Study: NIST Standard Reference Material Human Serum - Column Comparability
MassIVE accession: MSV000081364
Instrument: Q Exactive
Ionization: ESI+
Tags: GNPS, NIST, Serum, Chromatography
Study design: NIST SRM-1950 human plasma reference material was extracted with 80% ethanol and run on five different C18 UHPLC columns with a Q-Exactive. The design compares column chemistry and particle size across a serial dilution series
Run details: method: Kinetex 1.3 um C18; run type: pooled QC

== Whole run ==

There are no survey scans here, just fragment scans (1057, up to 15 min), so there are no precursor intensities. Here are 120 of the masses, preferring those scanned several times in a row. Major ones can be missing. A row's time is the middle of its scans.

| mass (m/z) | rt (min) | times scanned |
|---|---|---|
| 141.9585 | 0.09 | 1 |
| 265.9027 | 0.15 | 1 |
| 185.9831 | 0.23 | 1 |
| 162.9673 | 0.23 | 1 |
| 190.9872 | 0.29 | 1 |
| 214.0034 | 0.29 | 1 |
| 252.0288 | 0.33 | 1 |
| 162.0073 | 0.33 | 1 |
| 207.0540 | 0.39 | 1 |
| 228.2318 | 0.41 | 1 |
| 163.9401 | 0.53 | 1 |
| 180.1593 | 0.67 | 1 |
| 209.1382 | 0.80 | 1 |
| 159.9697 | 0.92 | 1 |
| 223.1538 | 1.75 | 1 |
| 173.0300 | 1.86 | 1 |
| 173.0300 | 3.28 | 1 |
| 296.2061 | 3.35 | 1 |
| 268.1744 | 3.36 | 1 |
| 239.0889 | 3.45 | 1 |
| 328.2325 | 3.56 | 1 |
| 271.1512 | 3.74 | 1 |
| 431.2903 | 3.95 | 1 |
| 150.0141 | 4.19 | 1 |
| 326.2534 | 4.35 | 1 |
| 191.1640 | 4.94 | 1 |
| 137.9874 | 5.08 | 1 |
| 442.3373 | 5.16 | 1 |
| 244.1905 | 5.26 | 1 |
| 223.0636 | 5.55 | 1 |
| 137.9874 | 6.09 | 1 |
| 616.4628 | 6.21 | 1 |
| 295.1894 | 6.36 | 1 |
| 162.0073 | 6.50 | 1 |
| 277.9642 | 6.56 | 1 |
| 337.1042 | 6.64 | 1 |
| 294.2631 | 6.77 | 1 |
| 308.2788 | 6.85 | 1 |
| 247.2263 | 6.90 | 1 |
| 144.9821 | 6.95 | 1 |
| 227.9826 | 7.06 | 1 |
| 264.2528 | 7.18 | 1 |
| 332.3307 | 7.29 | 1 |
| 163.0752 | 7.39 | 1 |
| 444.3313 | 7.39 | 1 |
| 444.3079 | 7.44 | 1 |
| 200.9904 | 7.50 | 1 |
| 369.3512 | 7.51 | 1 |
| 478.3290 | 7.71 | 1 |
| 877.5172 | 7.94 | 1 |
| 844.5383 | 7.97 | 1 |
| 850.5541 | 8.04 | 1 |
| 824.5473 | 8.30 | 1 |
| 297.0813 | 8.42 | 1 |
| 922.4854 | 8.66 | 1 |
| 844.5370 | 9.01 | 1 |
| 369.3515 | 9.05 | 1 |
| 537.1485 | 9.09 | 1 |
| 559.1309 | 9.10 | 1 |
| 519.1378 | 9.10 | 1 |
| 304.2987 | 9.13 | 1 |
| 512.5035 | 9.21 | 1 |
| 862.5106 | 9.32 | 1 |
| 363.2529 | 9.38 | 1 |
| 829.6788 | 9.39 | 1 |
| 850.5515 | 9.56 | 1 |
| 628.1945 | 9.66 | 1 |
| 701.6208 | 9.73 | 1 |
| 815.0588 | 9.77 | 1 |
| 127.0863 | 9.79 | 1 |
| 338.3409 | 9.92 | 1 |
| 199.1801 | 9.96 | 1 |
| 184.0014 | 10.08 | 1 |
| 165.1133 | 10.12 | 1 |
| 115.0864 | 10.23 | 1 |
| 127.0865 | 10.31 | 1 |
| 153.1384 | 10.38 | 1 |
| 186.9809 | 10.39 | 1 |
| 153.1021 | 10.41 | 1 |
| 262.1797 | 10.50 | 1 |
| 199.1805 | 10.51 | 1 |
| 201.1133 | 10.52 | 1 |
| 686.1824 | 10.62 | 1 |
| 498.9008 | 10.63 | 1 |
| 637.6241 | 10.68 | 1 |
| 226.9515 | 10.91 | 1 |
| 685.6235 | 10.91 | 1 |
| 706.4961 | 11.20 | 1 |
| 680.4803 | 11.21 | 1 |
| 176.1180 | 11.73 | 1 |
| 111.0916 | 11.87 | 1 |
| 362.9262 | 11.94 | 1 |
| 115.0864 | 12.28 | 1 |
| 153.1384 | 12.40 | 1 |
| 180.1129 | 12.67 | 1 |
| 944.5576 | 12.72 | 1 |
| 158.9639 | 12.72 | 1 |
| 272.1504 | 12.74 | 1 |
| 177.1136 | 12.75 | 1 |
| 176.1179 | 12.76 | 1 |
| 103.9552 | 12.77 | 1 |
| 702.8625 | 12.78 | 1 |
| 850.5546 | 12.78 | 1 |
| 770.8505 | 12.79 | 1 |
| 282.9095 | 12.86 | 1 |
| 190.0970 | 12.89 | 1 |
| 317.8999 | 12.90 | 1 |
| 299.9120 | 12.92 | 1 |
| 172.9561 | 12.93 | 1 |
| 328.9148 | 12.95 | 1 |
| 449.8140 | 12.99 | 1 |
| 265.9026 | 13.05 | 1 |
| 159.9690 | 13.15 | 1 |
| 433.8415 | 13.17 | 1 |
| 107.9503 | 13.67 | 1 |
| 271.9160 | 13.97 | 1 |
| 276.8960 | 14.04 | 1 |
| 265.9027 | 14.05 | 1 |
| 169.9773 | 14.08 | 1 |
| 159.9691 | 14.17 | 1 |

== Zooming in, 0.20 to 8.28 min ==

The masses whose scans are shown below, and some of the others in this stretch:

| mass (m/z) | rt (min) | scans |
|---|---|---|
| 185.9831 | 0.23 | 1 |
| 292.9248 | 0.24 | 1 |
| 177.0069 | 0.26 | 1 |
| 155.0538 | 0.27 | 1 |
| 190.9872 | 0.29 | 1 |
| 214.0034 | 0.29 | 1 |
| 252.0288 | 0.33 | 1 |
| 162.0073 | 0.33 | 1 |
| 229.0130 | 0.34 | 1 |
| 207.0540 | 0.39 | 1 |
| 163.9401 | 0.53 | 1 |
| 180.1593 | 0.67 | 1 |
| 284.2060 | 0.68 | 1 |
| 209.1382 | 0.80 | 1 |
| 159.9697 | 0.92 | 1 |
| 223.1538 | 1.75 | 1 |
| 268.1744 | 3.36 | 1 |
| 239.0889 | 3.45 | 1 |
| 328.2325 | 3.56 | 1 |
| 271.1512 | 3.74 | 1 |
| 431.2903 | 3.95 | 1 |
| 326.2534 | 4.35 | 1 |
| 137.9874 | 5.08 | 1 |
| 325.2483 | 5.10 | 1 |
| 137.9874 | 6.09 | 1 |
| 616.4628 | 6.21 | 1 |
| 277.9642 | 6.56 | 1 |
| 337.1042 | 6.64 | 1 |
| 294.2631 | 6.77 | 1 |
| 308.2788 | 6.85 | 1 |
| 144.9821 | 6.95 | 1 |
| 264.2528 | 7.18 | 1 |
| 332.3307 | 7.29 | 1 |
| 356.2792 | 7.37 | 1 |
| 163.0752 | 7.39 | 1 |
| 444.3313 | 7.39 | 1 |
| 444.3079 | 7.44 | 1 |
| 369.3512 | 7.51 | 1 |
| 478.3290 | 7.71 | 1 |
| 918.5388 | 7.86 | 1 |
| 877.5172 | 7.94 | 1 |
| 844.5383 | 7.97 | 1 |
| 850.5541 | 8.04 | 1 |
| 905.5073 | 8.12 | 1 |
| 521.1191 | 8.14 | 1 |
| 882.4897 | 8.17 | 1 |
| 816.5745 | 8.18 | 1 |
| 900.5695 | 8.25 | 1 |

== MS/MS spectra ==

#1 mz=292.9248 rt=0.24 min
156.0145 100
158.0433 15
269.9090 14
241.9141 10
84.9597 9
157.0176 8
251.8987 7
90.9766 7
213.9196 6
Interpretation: Reads as inorganic or metal-containing ion. Confidence 0.65.

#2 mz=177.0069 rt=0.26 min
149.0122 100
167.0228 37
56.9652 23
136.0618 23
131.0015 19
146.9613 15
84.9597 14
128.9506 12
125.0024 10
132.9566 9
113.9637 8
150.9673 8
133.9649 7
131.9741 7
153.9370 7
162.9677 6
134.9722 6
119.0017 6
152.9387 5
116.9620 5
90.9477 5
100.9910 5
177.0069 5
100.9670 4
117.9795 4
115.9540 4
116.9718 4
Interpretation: Reads as inorganic or metal-containing ion. Confidence 0.65.

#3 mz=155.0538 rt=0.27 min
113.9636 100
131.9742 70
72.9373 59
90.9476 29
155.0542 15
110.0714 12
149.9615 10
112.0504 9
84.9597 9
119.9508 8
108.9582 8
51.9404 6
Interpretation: Reads as inorganic or metal-containing ion. Confidence 0.80.

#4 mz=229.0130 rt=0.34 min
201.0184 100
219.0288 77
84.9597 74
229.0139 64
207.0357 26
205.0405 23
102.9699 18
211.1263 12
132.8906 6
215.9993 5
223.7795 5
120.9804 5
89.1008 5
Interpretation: Tentative composition C12H5O5+.

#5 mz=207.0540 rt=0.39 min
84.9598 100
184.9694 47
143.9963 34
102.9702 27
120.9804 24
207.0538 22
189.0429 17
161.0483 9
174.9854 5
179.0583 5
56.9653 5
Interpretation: Reads as calcium adduct ion (CaC6H15O5+). Confidence 0.87.

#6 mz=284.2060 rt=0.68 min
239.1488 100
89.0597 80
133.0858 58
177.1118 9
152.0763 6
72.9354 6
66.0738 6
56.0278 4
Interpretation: Tentatively 3,6,9,12,15-Pentaoxaheptadecan-1-ol, CCOCCOCCOCCOCCOCCO (C12H26O6, [M+NH4]+). Confidence 0.54.
Candidates for C12H26O6 [M+NH4]+, with the chance of each:
0.54 3,6,9,12,15-Pentaoxaheptadecan-1-ol, CCOCCOCCOCCOCCOCCO
0.46 other
Peaks:
m/z 89.0597 C4H9O2+
m/z 133.0858 C6H13O3+
m/z 239.1488 C10H23O6+ loss of C2H7N

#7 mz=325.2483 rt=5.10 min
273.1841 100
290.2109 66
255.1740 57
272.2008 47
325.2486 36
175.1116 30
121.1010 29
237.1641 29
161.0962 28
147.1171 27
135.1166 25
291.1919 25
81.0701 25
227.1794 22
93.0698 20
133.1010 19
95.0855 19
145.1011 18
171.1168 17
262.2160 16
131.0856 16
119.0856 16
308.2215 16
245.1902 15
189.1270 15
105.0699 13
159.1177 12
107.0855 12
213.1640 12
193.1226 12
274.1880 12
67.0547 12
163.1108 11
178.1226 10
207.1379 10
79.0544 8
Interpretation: Neutral losses: NH3 to 308.2215, H2O + NH3 to 290.2109. Ranked ion formulas (unconfirmed): C18H33N2O3+, score 0.69. Top candidate: [M+H]+ of C18H32N2O3. Under C18H33N2O3+: fragments: 308.2215 C18H30NO3+, 290.2109 C18H28NO2+, 272.2008 C18H26NO+, 262.2160 C17H28NO+, 245.1902 C17H25O+, 227.1794 C17H23+, 213.1640 C16H21+, 207.1379 C13H19O2+, 193.1226 C12H17O2+, 178.1226 C11H16NO+, 175.1116 C12H15O+, 171.1168 C13H15+, 163.1108 C11H15O+, 161.0962 C11H13O+, 159.1177 C12H15+, 147.1171 C11H15+, 145.1011 C11H13+, 135.1166 C10H15+, 133.1010 C10H13+, 131.0856 C10H11+, 121.1010 C9H13+, 119.0856 C9H11+, 107.0855 C8H11+, 105.0699 C8H9+, 95.0855 C7H11+, 93.0698 C7H9+, 81.0701 C6H9+, 79.0544 C6H7+, 67.0547 C5H7+. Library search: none.

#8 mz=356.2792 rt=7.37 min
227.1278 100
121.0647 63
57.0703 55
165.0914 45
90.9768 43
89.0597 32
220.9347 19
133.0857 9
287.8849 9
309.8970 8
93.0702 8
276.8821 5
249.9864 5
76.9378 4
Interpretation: [M+NH4]+ of C20H34O4; a weak lead is CC(C)(C)CC(C)(C)c1ccc(OCCOCCOCCO)cc1 or something close to it. Confidence 0.52. Likely class: Benzene and substituted derivatives.
Candidates for C20H34O4 [M+NH4]+, with the chance of each:
0.41 CC(C)(C)CC(C)(C)c1ccc(OCCOCCOCCO)cc1
0.59 other
Peaks:
m/z 57.0703 C4H9+
m/z 93.0702 C7H9+
m/z 121.0647 C8H9O+
m/z 165.0914 C10H13O2+
m/z 227.1278 C12H19O4+

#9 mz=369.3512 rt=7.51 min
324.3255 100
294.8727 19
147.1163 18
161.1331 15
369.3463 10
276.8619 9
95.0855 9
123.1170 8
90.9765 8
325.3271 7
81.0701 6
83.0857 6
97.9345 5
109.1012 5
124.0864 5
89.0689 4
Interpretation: Tentative composition C27H45+. The call may need more than this one scan. Some main peaks are unassigned, so the spectrum may be mixed.

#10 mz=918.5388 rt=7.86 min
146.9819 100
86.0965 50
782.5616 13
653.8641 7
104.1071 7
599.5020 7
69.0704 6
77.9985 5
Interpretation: No confident formula. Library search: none.

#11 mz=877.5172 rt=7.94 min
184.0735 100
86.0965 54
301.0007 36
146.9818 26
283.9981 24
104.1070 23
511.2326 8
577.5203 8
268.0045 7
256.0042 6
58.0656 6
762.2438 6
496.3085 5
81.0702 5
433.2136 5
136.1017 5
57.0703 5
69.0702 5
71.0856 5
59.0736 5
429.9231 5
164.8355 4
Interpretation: No confident formula. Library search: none.

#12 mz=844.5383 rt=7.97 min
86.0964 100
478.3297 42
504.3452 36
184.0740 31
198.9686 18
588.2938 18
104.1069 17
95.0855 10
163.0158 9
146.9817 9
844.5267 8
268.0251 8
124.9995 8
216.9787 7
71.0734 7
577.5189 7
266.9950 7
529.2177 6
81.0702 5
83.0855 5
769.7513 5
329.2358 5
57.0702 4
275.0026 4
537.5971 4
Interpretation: No confident formula. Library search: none.

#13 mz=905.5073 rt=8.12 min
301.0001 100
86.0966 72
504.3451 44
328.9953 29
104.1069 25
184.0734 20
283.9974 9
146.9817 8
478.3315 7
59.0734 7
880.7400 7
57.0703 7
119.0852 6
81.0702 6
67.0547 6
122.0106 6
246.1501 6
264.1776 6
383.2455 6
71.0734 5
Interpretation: No confident formula. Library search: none.

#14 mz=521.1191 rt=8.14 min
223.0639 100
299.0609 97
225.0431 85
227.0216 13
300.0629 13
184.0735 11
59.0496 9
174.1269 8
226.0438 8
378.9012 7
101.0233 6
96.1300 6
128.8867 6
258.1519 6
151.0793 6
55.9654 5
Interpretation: Reads as siloxane background ion. Confidence 0.95.

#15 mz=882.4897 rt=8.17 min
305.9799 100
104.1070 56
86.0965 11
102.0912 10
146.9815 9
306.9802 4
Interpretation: No confident formula. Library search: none.

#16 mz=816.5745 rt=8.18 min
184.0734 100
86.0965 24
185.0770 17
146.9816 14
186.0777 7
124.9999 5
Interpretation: Likely the lipid PC 36:3;O2 (C44H82NO10P, [M+H]+). Confidence 0.82.
Peaks:
m/z 86.0965 C5H12N+
m/z 124.9999 C2H6O4P+
m/z 184.0734 C5H15NO4P+

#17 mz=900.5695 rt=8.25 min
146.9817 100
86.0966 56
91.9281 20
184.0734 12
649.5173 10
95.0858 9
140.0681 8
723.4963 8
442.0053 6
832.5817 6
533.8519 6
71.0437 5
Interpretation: No confident formula. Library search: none.

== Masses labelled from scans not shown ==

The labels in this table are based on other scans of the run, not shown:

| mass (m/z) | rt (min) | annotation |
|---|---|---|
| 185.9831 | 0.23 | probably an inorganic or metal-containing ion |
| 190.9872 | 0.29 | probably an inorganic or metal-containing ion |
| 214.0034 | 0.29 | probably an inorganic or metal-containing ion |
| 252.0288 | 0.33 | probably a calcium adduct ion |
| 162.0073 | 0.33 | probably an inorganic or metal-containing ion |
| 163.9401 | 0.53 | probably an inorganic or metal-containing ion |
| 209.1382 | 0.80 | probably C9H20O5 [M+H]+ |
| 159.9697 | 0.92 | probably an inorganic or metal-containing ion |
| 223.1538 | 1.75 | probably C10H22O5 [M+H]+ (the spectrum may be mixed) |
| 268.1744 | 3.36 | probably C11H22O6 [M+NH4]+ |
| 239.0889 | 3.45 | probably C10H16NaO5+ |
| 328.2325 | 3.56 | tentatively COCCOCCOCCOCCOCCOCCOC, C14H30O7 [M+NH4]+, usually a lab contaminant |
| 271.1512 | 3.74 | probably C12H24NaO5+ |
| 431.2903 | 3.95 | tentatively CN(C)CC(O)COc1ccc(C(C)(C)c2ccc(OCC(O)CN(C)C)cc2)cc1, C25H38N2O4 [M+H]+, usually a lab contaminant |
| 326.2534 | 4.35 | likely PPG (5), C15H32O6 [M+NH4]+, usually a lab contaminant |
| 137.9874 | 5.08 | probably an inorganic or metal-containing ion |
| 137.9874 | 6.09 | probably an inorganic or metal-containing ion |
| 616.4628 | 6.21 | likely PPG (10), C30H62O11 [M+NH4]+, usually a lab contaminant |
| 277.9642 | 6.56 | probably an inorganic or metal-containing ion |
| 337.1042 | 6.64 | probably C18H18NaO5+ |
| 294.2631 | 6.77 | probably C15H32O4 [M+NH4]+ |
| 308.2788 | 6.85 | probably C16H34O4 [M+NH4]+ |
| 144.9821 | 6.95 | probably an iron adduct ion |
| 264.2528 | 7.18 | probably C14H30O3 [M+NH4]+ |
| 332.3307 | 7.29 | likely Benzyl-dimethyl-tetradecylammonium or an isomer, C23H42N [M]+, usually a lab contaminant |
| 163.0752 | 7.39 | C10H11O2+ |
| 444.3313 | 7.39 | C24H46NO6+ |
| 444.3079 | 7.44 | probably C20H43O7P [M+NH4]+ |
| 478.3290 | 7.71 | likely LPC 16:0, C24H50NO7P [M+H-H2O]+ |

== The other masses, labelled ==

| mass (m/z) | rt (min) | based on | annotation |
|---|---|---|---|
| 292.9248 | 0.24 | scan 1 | probably an inorganic or metal-containing ion |
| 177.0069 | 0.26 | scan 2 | probably an inorganic or metal-containing ion |
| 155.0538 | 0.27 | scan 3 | probably an inorganic or metal-containing ion |
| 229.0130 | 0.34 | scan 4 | tentatively C12H5O5+ |
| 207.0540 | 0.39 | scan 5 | probably a calcium adduct ion |
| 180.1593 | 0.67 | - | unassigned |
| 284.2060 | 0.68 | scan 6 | tentatively 3,6,9,12,15-Pentaoxaheptadecan-1-ol, C12H26O6 [M+NH4]+, usually a lab contaminant |
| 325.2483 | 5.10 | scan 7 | unassigned |
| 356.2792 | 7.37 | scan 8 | tentatively CC(C)(C)CC(C)(C)c1ccc(OCCOCCOCCO)cc1 or an isomer, C20H34O4 [M+NH4]+, usually a lab contaminant |
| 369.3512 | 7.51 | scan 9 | tentatively C27H45+ (the spectrum may be mixed) |
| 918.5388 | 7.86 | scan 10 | unassigned |
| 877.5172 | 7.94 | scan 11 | unassigned |
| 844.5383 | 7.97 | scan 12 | unassigned |
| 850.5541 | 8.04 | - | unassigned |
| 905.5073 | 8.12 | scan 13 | unassigned |
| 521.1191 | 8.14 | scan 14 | probably a siloxane background ion |
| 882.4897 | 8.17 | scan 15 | unassigned |
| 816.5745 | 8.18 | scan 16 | likely PC 36:3;O2, C44H82NO10P [M+H]+ |
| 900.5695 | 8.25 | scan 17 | unassigned |